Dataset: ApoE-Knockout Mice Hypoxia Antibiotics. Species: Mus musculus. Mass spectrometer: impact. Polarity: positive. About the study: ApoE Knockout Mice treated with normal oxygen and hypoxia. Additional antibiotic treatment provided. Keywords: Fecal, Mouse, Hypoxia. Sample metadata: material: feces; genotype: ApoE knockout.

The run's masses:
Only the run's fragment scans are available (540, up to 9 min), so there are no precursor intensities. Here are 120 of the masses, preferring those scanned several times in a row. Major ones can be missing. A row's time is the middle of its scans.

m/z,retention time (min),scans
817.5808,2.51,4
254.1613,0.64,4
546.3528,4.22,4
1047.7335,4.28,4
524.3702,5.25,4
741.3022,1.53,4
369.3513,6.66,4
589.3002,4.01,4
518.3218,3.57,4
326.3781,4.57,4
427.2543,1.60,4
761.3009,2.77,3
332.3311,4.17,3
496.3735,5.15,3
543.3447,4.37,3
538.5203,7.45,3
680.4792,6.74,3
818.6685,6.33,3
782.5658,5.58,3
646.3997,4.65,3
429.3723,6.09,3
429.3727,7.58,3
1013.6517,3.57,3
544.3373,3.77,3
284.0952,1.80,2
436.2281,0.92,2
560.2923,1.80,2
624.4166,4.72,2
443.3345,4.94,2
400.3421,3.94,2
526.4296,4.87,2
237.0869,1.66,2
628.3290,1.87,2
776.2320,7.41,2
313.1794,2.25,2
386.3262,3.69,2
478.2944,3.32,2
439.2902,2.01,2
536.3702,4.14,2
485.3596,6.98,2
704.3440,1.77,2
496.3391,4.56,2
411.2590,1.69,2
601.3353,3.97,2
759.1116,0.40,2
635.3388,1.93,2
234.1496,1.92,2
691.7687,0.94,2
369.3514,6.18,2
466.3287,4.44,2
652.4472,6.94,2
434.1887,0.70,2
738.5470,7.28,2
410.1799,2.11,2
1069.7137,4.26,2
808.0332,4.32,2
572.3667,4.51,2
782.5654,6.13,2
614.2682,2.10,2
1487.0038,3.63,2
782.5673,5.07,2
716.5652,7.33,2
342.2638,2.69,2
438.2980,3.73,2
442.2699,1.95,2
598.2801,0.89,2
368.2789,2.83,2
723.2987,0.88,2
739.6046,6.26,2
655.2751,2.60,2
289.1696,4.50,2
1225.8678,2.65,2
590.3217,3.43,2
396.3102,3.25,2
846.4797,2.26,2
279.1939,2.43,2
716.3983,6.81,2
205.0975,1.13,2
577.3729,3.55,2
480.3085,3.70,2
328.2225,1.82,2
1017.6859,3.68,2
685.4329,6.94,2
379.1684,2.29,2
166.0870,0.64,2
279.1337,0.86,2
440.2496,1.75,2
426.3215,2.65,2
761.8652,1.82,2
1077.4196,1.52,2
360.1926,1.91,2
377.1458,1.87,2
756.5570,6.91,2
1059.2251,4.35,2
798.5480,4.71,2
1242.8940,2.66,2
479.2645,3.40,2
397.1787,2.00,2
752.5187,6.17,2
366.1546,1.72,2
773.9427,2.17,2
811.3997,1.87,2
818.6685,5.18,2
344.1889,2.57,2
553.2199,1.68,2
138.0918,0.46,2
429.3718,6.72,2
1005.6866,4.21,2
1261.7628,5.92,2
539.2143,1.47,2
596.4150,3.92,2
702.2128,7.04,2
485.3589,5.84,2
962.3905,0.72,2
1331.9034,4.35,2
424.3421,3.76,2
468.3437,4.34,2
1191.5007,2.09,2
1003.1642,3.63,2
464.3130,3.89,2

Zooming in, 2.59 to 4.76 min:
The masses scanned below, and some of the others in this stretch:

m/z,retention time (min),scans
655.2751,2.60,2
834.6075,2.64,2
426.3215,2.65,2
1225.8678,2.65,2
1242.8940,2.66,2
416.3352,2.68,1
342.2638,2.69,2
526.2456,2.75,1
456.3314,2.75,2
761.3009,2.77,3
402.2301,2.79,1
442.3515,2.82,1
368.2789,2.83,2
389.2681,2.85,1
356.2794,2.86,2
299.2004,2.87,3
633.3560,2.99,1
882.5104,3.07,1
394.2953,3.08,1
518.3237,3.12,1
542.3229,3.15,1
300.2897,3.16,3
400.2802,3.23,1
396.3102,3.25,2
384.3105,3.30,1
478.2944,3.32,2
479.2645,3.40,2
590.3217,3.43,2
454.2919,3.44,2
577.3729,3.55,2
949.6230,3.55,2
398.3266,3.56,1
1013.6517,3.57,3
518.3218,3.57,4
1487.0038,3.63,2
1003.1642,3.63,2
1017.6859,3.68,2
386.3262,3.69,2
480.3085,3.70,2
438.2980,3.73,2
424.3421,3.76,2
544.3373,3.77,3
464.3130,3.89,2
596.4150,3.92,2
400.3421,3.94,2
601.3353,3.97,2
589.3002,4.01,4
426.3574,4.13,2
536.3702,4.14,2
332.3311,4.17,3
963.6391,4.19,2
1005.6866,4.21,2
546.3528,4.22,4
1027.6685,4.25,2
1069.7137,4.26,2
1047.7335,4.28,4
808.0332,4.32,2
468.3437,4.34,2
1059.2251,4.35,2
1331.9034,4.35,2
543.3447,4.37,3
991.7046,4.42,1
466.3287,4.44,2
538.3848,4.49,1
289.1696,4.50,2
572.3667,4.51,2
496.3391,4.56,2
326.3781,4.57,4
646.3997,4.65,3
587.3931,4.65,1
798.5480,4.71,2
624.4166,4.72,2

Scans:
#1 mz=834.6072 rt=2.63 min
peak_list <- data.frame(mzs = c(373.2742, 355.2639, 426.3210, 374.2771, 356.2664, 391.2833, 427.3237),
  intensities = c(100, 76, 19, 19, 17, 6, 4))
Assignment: Composition C48H84NO10+; not identified further. Class: Steroids and steroid derivatives.
Peak assignments:
- 355.2639: C24H35O2+
- 373.2742: C24H37O3+
- 391.2833: C24H39O4+
- 426.3210: C24H44NO5+

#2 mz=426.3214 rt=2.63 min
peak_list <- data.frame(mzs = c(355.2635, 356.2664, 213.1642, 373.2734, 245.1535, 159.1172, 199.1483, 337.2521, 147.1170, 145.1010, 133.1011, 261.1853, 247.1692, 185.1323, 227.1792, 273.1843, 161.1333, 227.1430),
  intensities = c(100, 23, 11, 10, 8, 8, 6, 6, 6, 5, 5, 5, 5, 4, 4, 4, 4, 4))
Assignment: C24H40O5, [M+NH4]+: cholic acid or an isomer (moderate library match). CC(CCC(=O)O)C1CCC2C3C(O)CC4CC(O)CCC4(C)C3CC(O)C12C. (Lipids and lipid-like molecules / Steroids and steroid derivatives).
Peak assignments:
- 133.1011: C10H13+
- 145.1010: C11H13+
- 147.1170: C11H15+
- 159.1172: C12H15+
- 161.1333: C12H17+
- 185.1323: C14H17+
- 199.1483: C15H19+
- 213.1642: C16H21+
- 227.1430: C16H19O+
- 227.1792: C17H23+
- 337.2521: C24H33O+
- 355.2635: C24H35O2+

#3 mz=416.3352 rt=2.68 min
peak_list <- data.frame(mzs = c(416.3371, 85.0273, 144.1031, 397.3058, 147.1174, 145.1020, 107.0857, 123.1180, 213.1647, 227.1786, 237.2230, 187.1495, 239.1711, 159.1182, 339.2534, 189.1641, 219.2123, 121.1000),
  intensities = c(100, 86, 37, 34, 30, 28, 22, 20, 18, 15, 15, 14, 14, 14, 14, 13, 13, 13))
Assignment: acylcarnitine; CAR 16:0;O; C23H45NO5; [M+H]+.
Peak assignments:
- 85.0273: C4H5O2+
- 107.0857: C8H11+
- 123.1180: C9H15+
- 144.1031: C7H14NO2+
- 145.1020: C11H13+
- 147.1174: C11H15+
- 159.1182: C12H15+
- 187.1495: C14H19+
- 189.1641: C14H21+
- 213.1647: C16H21+
- 219.2123: C16H27+
- 227.1786: C17H23+
- 237.2230: C16H29O+
- 339.2534: C20H35O4+
- 416.3371: precursor

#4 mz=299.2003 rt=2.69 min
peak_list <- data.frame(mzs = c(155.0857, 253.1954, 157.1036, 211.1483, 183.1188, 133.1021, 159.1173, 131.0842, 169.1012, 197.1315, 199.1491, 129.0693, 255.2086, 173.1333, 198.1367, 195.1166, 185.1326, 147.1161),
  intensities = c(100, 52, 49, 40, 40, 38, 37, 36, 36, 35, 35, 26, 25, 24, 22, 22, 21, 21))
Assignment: Composition C20H27O2+; not identified further. Class: Prenol lipids.
Peak assignments:
- 129.0693: C10H9+
- 133.1021: C10H13+
- 147.1161: C11H15+
- 155.0857: C12H11+
- 159.1173: C12H15+
- 169.1012: C13H13+
- 173.1333: C13H17+
- 185.1326: C14H17+
- 195.1166: C15H15+
- 197.1315: C15H17+
- 199.1491: C15H19+
- 211.1483: C16H19+ loss of C4H8O2
- 253.1954: C19H25+ loss of CH2O2
Candidates, with the chance of each:
- CC(C)c1ccc2c(c1)C(O)CC1C(C)(C(=O)O)CCCC21C as [M+H-H2O]+, p=0.32
- CC(C)c1ccc2c(c1)C=CC1C(C)(C(=O)O)CCCC21C as [M+H]+, p=0.04
- CC(C)c1ccc2c(c1)CCC1C(C)(C(=O)O)CCC(O)C21C as [M+H-H2O]+, p=0.03
- none of these, p=0.61

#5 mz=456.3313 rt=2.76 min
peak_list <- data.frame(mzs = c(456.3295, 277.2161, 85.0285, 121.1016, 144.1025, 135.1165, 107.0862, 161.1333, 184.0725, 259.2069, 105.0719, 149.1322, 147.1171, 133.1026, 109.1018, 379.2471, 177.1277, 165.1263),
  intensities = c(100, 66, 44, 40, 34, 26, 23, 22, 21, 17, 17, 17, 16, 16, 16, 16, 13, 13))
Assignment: CAR 18:2;O2, C25H45NO6, [M+H]+; acylcarnitine by its class-specific fragments.
Peak assignments:
- 85.0285: C4H5O2+
- 107.0862: C8H11+
- 109.1018: C8H13+
- 121.1016: C9H13+
- 135.1165: C10H15+
- 144.1025: C7H14NO2+
- 147.1171: C11H15+
- 149.1322: C11H17+
- 161.1333: C12H17+
- 165.1263: C11H17O+
- 177.1277: C12H17O+
- 277.2161: C18H29O2+
- 379.2471: C22H35O5+
- 456.3295: precursor

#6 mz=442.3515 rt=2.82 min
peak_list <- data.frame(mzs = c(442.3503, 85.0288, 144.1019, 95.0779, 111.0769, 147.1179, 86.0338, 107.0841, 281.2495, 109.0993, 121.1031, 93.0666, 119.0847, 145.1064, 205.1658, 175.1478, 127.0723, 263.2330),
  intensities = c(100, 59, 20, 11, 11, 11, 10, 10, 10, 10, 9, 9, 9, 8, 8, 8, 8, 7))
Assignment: CAR 18:1;O, C25H47NO5, [M+H]+; acylcarnitine by its class-specific fragments. Only the carbons, unsaturation and extra oxygens of the chain are known.
Peak assignments:
- 85.0288: C4H5O2+
- 119.0847: C9H11+
- 144.1019: C7H14NO2+
- 147.1179: C11H15+
- 175.1478: C13H19+
- 281.2495: C18H33O2+
- 442.3503: precursor

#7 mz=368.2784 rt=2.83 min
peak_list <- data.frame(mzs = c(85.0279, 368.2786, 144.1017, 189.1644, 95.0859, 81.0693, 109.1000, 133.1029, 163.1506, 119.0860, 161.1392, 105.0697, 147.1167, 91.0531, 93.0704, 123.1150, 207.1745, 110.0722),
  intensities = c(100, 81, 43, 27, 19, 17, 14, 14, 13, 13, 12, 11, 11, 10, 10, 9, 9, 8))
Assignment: [M+H]+ of CAR 14:2, C21H37NO4 (rule-based lipid annotation).
Peak assignments:
- 81.0693: C6H9+
- 85.0279: C4H5O2+
- 91.0531: C7H7+
- 93.0704: C7H9+
- 95.0859: C7H11+
- 105.0697: C8H9+
- 119.0860: C9H11+
- 144.1017: C7H14NO2+
- 147.1167: C11H15+
- 189.1644: C14H21+
- 207.1745: C14H23O+
- 368.2786: precursor

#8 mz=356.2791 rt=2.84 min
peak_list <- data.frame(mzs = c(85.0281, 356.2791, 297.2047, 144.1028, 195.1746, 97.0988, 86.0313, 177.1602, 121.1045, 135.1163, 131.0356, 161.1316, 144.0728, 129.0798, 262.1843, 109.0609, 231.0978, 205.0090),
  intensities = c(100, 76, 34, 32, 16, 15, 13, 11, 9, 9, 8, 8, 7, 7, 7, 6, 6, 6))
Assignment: Level 3: CAR 13:1 | C20H37NO4 | [M+H]+.
Peak assignments:
- 85.0281: C4H5O2+
- 135.1163: C10H15+
- 144.1028: C7H14NO2+
- 161.1316: C12H17+
- 195.1746: C13H23O+
- 297.2047: C17H29O4+ loss of C3H9N
- 356.2791: precursor

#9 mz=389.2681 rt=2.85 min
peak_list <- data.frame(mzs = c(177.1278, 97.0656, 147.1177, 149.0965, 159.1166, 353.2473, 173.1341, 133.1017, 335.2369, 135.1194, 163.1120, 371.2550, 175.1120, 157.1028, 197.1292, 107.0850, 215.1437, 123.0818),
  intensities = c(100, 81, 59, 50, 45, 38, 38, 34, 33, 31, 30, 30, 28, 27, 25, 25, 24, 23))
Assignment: Composition C24H37O4+; not identified further. Class: Steroids and steroid derivatives.
Peak assignments:
- 97.0656: C6H9O+
- 107.0850: C8H11+
- 123.0818: C8H11O+
- 133.1017: C10H13+
- 147.1177: C11H15+
- 149.0965: C10H13O+
- 159.1166: C12H15+
- 163.1120: C11H15O+
- 175.1120: C12H15O+
- 177.1278: C12H17O+
- 215.1437: C15H19O+
- 335.2369: C24H31O+ loss of 3 H2O
- 353.2473: C24H33O2+ loss of 2 H2O

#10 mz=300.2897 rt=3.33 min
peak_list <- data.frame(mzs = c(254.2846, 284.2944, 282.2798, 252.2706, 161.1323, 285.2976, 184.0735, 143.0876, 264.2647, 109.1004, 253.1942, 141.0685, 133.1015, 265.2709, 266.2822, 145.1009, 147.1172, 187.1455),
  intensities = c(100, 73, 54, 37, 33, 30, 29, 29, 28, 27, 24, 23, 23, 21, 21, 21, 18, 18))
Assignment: Composition C18H38NO2+; not identified further.

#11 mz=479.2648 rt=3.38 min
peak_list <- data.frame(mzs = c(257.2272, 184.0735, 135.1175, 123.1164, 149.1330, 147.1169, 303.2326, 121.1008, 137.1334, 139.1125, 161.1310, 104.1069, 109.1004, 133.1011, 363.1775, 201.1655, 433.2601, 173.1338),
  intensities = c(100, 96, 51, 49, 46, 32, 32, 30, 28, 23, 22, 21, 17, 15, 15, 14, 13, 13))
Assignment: Mass differences fit CH2O2 to 433.2601, C6H8O6 to 303.2326. By mass alone: 173.1338 C13H17+, 149.1330 C11H17+, 147.1169 C11H15+, 139.1125 C9H15O+, 137.1334 C10H17+, 135.1175 C10H15+, 133.1011 C10H13+, 121.1008 C9H13+, 104.1069 C5H14NO+.

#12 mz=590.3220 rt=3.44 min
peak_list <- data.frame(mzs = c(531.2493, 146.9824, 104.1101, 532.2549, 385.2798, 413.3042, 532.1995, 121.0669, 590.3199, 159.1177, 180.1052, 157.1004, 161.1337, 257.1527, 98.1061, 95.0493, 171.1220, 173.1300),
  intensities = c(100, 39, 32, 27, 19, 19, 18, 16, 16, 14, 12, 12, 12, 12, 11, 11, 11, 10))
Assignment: A weak lead: LPC 22:6, C30H50NO7P, [M+Na]+.
Peak assignments:
- 95.0493: C6H7O+
- 146.9824: C2H5NaO4P+
- 157.1004: C12H13+
- 159.1177: C12H15+
- 161.1337: C12H17+
- 531.2493: C27H41NaO7P+ loss of C3H9N
- 590.3199: precursor

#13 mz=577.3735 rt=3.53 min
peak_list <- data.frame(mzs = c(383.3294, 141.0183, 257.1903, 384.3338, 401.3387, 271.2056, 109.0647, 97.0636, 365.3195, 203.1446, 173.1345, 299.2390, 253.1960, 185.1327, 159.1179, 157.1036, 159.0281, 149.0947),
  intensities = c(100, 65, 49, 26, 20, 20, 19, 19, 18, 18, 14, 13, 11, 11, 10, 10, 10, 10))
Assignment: Likely formula C33H52O8 ([M+H]+, ion C33H53O8+). Class: Steroids and steroid derivatives.
Peak assignments:
- 109.0647: C7H9O+
- 141.0183: C6H5O4+
- 159.0281: C6H7O5+
- 159.1179: C12H15+
- 185.1327: C14H17+
- 203.1446: C14H19O+
- 253.1960: C19H25+
- 257.1903: C18H25O+
- 271.2056: C19H27O+
- 299.2390: C21H31O+
- 365.3195: C27H41+
- 383.3294: C27H43O+
- 401.3387: C27H45O2+

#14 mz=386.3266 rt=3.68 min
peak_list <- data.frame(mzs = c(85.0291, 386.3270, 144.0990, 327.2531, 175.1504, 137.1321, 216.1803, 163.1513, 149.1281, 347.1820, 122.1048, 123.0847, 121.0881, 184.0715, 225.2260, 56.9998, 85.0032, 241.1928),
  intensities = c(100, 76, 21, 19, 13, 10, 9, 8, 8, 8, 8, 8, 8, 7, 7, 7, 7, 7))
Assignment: Best ion formula, uncertain: C22H44NO4+. Class: Fatty Acyls.
Peak assignments:
- 85.0291: C4H5O2+
- 137.1321: C10H17+
- 327.2531: C19H35O4+ loss of C3H9N
- 386.3270: precursor

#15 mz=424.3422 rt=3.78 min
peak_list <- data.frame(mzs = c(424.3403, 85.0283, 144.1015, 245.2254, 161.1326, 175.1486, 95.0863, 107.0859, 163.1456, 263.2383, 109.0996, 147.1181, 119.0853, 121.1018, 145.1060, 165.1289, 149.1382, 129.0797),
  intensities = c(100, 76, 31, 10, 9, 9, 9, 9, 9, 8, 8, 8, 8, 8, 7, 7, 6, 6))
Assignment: A weak lead: CAR 18:2, C25H46NO4, [M]+.
Peak assignments:
- 85.0283: C4H5O2+
- 95.0863: C7H11+
- 107.0859: C8H11+
- 119.0853: C9H11+
- 121.1018: C9H13+
- 144.1015: C7H14NO2+
- 147.1181: C11H15+
- 161.1326: C12H17+
- 175.1486: C13H19+
- 245.2254: C18H29+
- 263.2383: C18H31O+
- 424.3403: precursor

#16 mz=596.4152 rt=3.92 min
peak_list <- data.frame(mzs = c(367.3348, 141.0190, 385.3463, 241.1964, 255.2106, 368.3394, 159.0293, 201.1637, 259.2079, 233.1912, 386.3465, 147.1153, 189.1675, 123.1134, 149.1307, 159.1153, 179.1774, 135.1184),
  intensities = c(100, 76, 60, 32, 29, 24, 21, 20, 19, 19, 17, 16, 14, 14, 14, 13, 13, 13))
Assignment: Likely formula C33H54O8 ([M+NH4]+, ion C33H58NO8+). Class: Steroids and steroid derivatives.
Peak assignments:
- 141.0190: C6H5O4+
- 159.0293: C6H7O5+
- 201.1637: C15H21+
- 233.1912: C16H25O+
- 241.1964: C18H25+
- 255.2106: C19H27+
- 259.2079: C18H27O+
- 367.3348: C27H43+
- 385.3463: C27H45O+

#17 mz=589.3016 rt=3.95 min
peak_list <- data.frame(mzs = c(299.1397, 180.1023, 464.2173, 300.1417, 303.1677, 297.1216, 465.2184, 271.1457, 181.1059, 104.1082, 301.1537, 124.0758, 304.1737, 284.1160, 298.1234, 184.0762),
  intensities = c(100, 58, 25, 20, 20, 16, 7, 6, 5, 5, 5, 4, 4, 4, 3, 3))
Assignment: Tentatively C=CC1=C(C)C(Cc2[nH]c(Cc3[nH]c(C=C4NC(=O)C(C)=C4CC)c(C)c3CCC(=O)O)c(CCC(=O)O)c2C)NC1=O or a related isomer (C33H40N4O6, [M+H]+). Class: Tetrapyrroles and derivatives.
Peak assignments:
- 104.1082: C5H14NO+
- 124.0758: C7H10NO+
- 180.1023: C10H14NO2+
- 271.1457: C16H19N2O2+
- 299.1397: C17H19N2O3+
- 301.1537: C17H21N2O3+
- 303.1677: C12H23N4O5+
- 464.2173: C26H30N3O5+

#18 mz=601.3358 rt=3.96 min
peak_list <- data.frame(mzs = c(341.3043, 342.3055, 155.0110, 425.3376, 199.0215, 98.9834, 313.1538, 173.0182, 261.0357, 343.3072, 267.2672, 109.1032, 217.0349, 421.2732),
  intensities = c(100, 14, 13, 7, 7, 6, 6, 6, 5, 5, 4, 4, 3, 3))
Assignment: Likely the lipid LPI 18:0 (C27H53O12P, [M+H]+).
Peak assignments:
- 98.9834: H4O4P+
- 155.0110: C3H8O5P+
- 341.3043: C21H41O3+
- 425.3376: C22H50O5P+

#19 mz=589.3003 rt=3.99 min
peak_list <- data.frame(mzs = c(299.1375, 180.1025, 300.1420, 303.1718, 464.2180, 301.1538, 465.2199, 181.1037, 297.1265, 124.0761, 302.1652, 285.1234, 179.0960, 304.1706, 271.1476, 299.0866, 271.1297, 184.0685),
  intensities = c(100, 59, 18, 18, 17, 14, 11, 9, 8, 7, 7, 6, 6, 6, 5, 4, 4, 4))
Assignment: Tentatively C=CC1=C(C)C(Cc2[nH]c(Cc3[nH]c(C=C4NC(=O)C(C)=C4CC)c(C)c3CCC(=O)O)c(CCC(=O)O)c2C)NC1=O or a related isomer (C33H40N4O6, [M+H]+). Class: Tetrapyrroles and derivatives.
Peak assignments:
- 124.0761: C7H10NO+
- 180.1025: C10H14NO2+
- 271.1476: C21H19+
- 285.1234: C16H17N2O3+
- 297.1265: C22H17O+
- 301.1538: C17H21N2O3+
- 302.1652: C20H20N3+
- 303.1718: C17H23N2O3+
- 304.1706: C21H22NO+
- 464.2180: C26H30N3O5+
- 465.2199: C30H29N2O3+

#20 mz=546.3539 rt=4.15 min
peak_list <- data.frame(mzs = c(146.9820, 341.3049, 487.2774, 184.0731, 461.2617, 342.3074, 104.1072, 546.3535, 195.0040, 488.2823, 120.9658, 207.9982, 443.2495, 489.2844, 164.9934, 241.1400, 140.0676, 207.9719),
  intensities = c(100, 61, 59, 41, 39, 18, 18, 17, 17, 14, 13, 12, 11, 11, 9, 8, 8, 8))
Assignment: Likely the lipid LPC 18:0 (C26H54NO7P, [M+Na]+).
Peak assignments:
- 104.1072: C5H14NO+
- 140.0676: C5H11NNaO2+
- 146.9820: C2H5NaO4P+
- 164.9934: C2H7NaO5P+
- 207.9982: C3H8NNaO6P+
- 241.1400: C11H22NaO4+
- 341.3049: C21H41O3+
- 461.2617: C21H43NaO7P+ loss of C5H11N
- 487.2774: C23H45NaO7P+ loss of C3H9N
- 546.3535: precursor

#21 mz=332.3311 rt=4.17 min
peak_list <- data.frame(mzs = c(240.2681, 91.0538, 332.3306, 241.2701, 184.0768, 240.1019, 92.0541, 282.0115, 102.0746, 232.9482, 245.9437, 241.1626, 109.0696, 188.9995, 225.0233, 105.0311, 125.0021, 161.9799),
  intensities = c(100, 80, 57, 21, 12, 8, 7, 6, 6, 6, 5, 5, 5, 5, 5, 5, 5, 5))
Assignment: Composition C23H42N+; not identified further. Class: Benzene and substituted derivatives. This scan alone may not settle the call.
Peak assignments:
- 91.0538: C7H7+
- 240.2681: C16H34N+ loss of C7H8
- 332.3306: precursor

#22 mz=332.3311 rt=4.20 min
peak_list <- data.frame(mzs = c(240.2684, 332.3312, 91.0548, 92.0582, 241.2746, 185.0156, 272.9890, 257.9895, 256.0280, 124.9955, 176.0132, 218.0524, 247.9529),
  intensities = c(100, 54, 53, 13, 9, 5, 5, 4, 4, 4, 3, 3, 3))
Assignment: Composition C23H42N+; not identified further. Class: Benzene and substituted derivatives. This scan alone may not settle the call.
Peak assignments:
- 91.0548: C7H7+
- 240.2684: C16H34N+ loss of C7H8
- 332.3312: precursor

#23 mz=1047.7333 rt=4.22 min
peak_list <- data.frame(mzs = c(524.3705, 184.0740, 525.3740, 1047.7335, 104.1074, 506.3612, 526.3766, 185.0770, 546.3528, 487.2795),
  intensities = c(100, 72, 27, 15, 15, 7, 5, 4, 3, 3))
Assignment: Appears at about the same time as scan 20, and together they fit one molecule, C26H54NO7P, as [M+Na]+ there and [2M+H]+ here. So this ion is probably C52H109N2O14P2+.

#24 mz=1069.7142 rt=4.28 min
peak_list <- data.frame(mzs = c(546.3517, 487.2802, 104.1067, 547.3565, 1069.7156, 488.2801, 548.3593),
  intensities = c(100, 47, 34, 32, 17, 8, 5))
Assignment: Elutes with scan 20, and together they fit one molecule, C26H54NO7P, as [M+Na]+ there and [2M+Na]+ here. The ion is then C52H108N2NaO14P2+.

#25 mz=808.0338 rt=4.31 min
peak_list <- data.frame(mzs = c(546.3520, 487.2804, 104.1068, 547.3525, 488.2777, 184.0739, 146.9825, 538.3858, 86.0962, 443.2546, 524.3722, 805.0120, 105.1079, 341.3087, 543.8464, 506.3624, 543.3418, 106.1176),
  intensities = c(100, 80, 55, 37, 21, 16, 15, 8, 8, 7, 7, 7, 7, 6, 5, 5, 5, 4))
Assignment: By mass alone: 104.1068 C5H14NO+, 86.0962 C5H12N+.

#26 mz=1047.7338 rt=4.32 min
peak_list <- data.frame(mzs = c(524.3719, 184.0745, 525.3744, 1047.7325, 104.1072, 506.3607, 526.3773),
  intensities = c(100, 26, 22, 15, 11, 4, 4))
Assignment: Comes out with scan 20, and the two masses fit one molecule, C26H54NO7P, as [M+Na]+ there and [2M+H]+ here. That would make the ion C52H109N2O14P2+.

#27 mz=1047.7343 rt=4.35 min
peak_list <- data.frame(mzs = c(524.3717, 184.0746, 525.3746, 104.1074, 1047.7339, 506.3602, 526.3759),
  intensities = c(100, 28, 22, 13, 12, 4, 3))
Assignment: Elutes with scan 20, and together they fit one molecule, C26H54NO7P, as [M+Na]+ there and [2M+H]+ here. That would make the ion C52H109N2O14P2+.

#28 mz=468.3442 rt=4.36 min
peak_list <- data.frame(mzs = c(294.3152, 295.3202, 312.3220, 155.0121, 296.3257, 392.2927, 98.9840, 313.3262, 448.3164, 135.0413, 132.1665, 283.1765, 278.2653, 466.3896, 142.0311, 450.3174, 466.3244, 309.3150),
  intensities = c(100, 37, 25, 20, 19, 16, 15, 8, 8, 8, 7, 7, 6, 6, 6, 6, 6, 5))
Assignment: Likely formula C23H50NO6P ([M+H]+, ion C23H51NO6P+). This scan alone may not settle the call.
Peak assignments:
- 98.9840: H4O4P+
- 294.3152: C20H40N+
- 309.3150: C21H41O+
- 392.2927: C20H43NO4P+ loss of C3H8O2

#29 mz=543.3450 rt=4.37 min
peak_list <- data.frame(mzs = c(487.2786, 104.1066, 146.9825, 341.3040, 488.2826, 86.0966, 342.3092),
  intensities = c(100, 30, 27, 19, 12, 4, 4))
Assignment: Best ion formula, uncertain: C27H53NaO7P+. This ion alone may not settle the call.
Peak assignments:
- 146.9825: C2H5NaO4P+
- 341.3040: C21H41O3+
- 487.2786: C23H45NaO7P+ loss of C4H8

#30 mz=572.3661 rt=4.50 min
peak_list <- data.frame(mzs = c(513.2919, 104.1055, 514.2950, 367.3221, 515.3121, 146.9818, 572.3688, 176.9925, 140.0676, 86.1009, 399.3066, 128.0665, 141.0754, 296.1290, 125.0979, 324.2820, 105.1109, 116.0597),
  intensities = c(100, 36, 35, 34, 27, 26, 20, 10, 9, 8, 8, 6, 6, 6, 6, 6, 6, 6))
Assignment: A weak lead: LPC 20:1, C28H56NO7P, [M+Na]+.
Peak assignments:
- 140.0676: C5H11NNaO2+
- 146.9818: C2H5NaO4P+
- 176.9925: C3H7NaO5P+
- 367.3221: C23H43O3+
- 513.2919: C25H47NaO7P+ loss of C3H9N
- 515.3121: C25H49NaO7P+ loss of C3H7N
- 572.3688: precursor

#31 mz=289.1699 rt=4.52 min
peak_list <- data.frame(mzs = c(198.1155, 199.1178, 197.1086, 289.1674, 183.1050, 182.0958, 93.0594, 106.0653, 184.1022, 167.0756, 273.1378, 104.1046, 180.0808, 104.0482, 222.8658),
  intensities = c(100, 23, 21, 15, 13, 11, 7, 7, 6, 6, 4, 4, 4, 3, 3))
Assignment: Tentatively DTPD, Cc1ccccc1Nc1ccc(Nc2ccccc2C)cc1 (C20H20N2, [M+H]+). Class: Benzene and substituted derivatives.
Peak assignments:
- 106.0653: C7H8N+
- 180.0808: C13H10N+
- 182.0958: C13H12N+
- 183.1050: C13H13N+•
- 197.1086: C13H13N2+ loss of C7H8
- 198.1155: C13H14N2+•
- 273.1378: C19H17N2+ loss of CH4
- 289.1674: precursor
Candidates for C20H20N2 [M+H]+, with the chance of each:
- DTPD, Cc1ccccc1Nc1ccc(Nc2ccccc2C)cc1, p=0.66
- 1-N,4-N-bis(4-methylphenyl)benzene-1,4-diamine, Cc1ccc(Nc2ccc(Nc3ccc(C)cc3)cc2)cc1, p=0.08
- 1-N,4-N-bis(3-methylphenyl)benzene-1,4-diamine, Cc1cccc(Nc2ccc(Nc3cccc(C)c3)cc2)c1, p=0.03
- none of these, p=0.23

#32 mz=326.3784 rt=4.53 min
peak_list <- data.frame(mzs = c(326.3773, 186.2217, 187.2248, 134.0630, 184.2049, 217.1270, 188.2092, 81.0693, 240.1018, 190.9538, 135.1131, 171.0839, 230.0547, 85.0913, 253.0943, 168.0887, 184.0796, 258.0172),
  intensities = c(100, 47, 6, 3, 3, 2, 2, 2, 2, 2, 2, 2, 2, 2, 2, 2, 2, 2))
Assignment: [M]+ of C22H48N; probably Didecyl-dimethylammonium, CCCCCCCCCC[N+](C)(C)CCCCCCCCCC or a near isomer. Class: Organonitrogen compounds.
Peak assignments:
- 184.2049: C12H26N+
- 186.2217: C12H28N+
- 326.3773: precursor
Candidates for C22H48N [M]+, with the chance of each:
- Didecyl-dimethylammonium, CCCCCCCCCC[N+](C)(C)CCCCCCCCCC, p=0.34
- none of these, p=0.66

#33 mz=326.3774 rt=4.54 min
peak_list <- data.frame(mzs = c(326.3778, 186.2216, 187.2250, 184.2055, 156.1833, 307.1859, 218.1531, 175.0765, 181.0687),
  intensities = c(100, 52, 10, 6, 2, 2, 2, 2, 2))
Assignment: Tentatively Didecyl-dimethylammonium, CCCCCCCCCC[N+](C)(C)CCCCCCCCCC or a related isomer (C22H48N, [M]+). Class: Organonitrogen compounds. This scan alone may not settle the call.
Peak assignments:
- 184.2055: C12H26N+
- 186.2216: C12H28N+
- 326.3778: precursor

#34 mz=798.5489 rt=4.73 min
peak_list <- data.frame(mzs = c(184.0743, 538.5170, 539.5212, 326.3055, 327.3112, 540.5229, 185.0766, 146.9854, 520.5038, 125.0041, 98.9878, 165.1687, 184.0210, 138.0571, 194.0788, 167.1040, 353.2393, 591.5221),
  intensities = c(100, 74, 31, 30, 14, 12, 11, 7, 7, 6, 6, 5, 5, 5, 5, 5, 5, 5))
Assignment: Likely formula C40H80NO12P ([M+H]+, ion C40H81NO12P+). Class: Sphingolipids.
Peak assignments:
- 146.9854: C4H4O4P+
- 184.0743: C5H15NO4P+
- 326.3055: C20H40NO2+
- 538.5170: C34H68NO3+
- 591.5221: C34H71O7+

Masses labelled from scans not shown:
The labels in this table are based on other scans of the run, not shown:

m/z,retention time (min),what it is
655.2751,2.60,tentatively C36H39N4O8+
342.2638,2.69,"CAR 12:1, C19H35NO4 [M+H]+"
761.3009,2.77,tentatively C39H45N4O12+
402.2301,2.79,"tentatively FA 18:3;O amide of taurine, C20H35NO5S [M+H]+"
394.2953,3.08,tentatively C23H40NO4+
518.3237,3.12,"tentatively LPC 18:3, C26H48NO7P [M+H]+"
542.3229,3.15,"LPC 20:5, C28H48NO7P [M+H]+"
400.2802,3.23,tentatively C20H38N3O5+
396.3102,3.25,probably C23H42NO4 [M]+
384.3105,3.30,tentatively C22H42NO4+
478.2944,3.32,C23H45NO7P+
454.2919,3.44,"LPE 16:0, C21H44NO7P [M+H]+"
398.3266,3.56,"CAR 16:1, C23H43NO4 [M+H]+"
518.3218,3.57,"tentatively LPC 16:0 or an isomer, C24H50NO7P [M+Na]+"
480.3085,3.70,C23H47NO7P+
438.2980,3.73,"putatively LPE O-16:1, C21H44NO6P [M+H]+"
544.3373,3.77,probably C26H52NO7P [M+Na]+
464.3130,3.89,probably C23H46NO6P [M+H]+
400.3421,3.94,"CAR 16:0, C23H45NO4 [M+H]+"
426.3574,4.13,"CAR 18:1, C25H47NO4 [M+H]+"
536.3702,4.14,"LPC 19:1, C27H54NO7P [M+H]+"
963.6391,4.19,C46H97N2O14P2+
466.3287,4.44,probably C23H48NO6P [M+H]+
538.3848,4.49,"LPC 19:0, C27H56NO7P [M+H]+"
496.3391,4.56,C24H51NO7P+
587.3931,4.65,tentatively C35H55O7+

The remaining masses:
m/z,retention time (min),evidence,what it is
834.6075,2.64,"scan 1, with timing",probably [2M+NH4]+ of the molecule that gives 426.3215 (tentatively cholic acid or an isomer)
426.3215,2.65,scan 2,"tentatively cholic acid or an isomer, C24H40O5 [M+NH4]+"
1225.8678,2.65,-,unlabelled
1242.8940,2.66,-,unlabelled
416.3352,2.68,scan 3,"CAR 16:0;O, C23H45NO5 [M+H]+"
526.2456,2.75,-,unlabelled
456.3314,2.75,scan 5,"CAR 18:2;O2, C25H45NO6 [M+H]+"
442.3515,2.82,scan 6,"CAR 18:1;O, C25H47NO5 [M+H]+"
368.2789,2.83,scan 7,"CAR 14:2, C21H37NO4 [M+H]+"
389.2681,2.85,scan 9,C24H37O4+
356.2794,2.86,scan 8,"CAR 13:1, C20H37NO4 [M+H]+"
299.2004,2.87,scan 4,C20H27O2+
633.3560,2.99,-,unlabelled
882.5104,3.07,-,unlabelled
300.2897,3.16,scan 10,probably C18H38NO2+
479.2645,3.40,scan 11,unlabelled
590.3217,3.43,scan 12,"tentatively LPC 22:6, C30H50NO7P [M+Na]+"
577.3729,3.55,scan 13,probably C33H52O8 [M+H]+
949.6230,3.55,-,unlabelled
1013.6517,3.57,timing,probably [2M+Na]+ of the molecule that gives 518.3218 (tentatively LPC 16:0 or an isomer)
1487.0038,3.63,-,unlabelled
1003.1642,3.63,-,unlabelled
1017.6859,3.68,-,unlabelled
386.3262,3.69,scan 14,tentatively C22H44NO4+
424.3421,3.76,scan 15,"tentatively CAR 18:2, C25H46NO4 [M]+"
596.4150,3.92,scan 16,probably C33H54O8 [M+NH4]+
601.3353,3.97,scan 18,"likely LPI 18:0, C27H53O12P [M+H]+"
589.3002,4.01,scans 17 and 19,"tentatively C=CC1=C(C)C(Cc2[nH]c(Cc3[nH]c(C=C4NC(=O)C(C)=C4CC)c(C)c3CCC(=O)O)c(CCC(=O)O)c2C)NC1=O or an isomer, C33H40N4O6 [M+H]+"
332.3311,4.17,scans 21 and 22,probably C23H42N+
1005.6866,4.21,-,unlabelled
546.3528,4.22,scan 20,"likely LPC 18:0, C26H54NO7P [M+Na]+"
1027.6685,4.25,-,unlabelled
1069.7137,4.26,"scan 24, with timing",probably [2M+Na]+ of the molecule that gives 546.3528 (likely LPC 18:0)
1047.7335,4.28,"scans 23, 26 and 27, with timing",probably [2M+H]+ of the molecule that gives 546.3528 (likely LPC 18:0)
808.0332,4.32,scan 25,unlabelled
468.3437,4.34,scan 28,probably C23H50NO6P [M+H]+
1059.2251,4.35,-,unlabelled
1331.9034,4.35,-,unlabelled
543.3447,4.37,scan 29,tentatively C27H53NaO7P+
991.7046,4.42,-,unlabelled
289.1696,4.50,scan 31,"tentatively DTPD, C20H20N2 [M+H]+, usually a lab contaminant"
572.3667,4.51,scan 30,"tentatively LPC 20:1, C28H56NO7P [M+Na]+"
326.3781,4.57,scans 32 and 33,"likely Didecyl-dimethylammonium or an isomer, C22H48N [M]+, usually a lab contaminant"
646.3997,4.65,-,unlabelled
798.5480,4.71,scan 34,probably C40H80NO12P [M+H]+
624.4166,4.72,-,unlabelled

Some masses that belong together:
- At 2.65 min, 2 masses probably come from one molecule, tentatively cholic acid or an isomer (C24H40O5): 426.3215 [M+NH4]+ and 834.6075 [2M+NH4]+.
- At 3.57 min, 2 masses probably come from one molecule, tentatively LPC 16:0 or an isomer (C24H50NO7P): 518.3218 [M+Na]+ and 1013.6517 [2M+Na]+.
- At 4.22 min, 3 masses probably come from one molecule, likely LPC 18:0 (C26H54NO7P): 546.3528 [M+Na]+, 1047.7335 [2M+H]+ and 1069.7137 [2M+Na]+.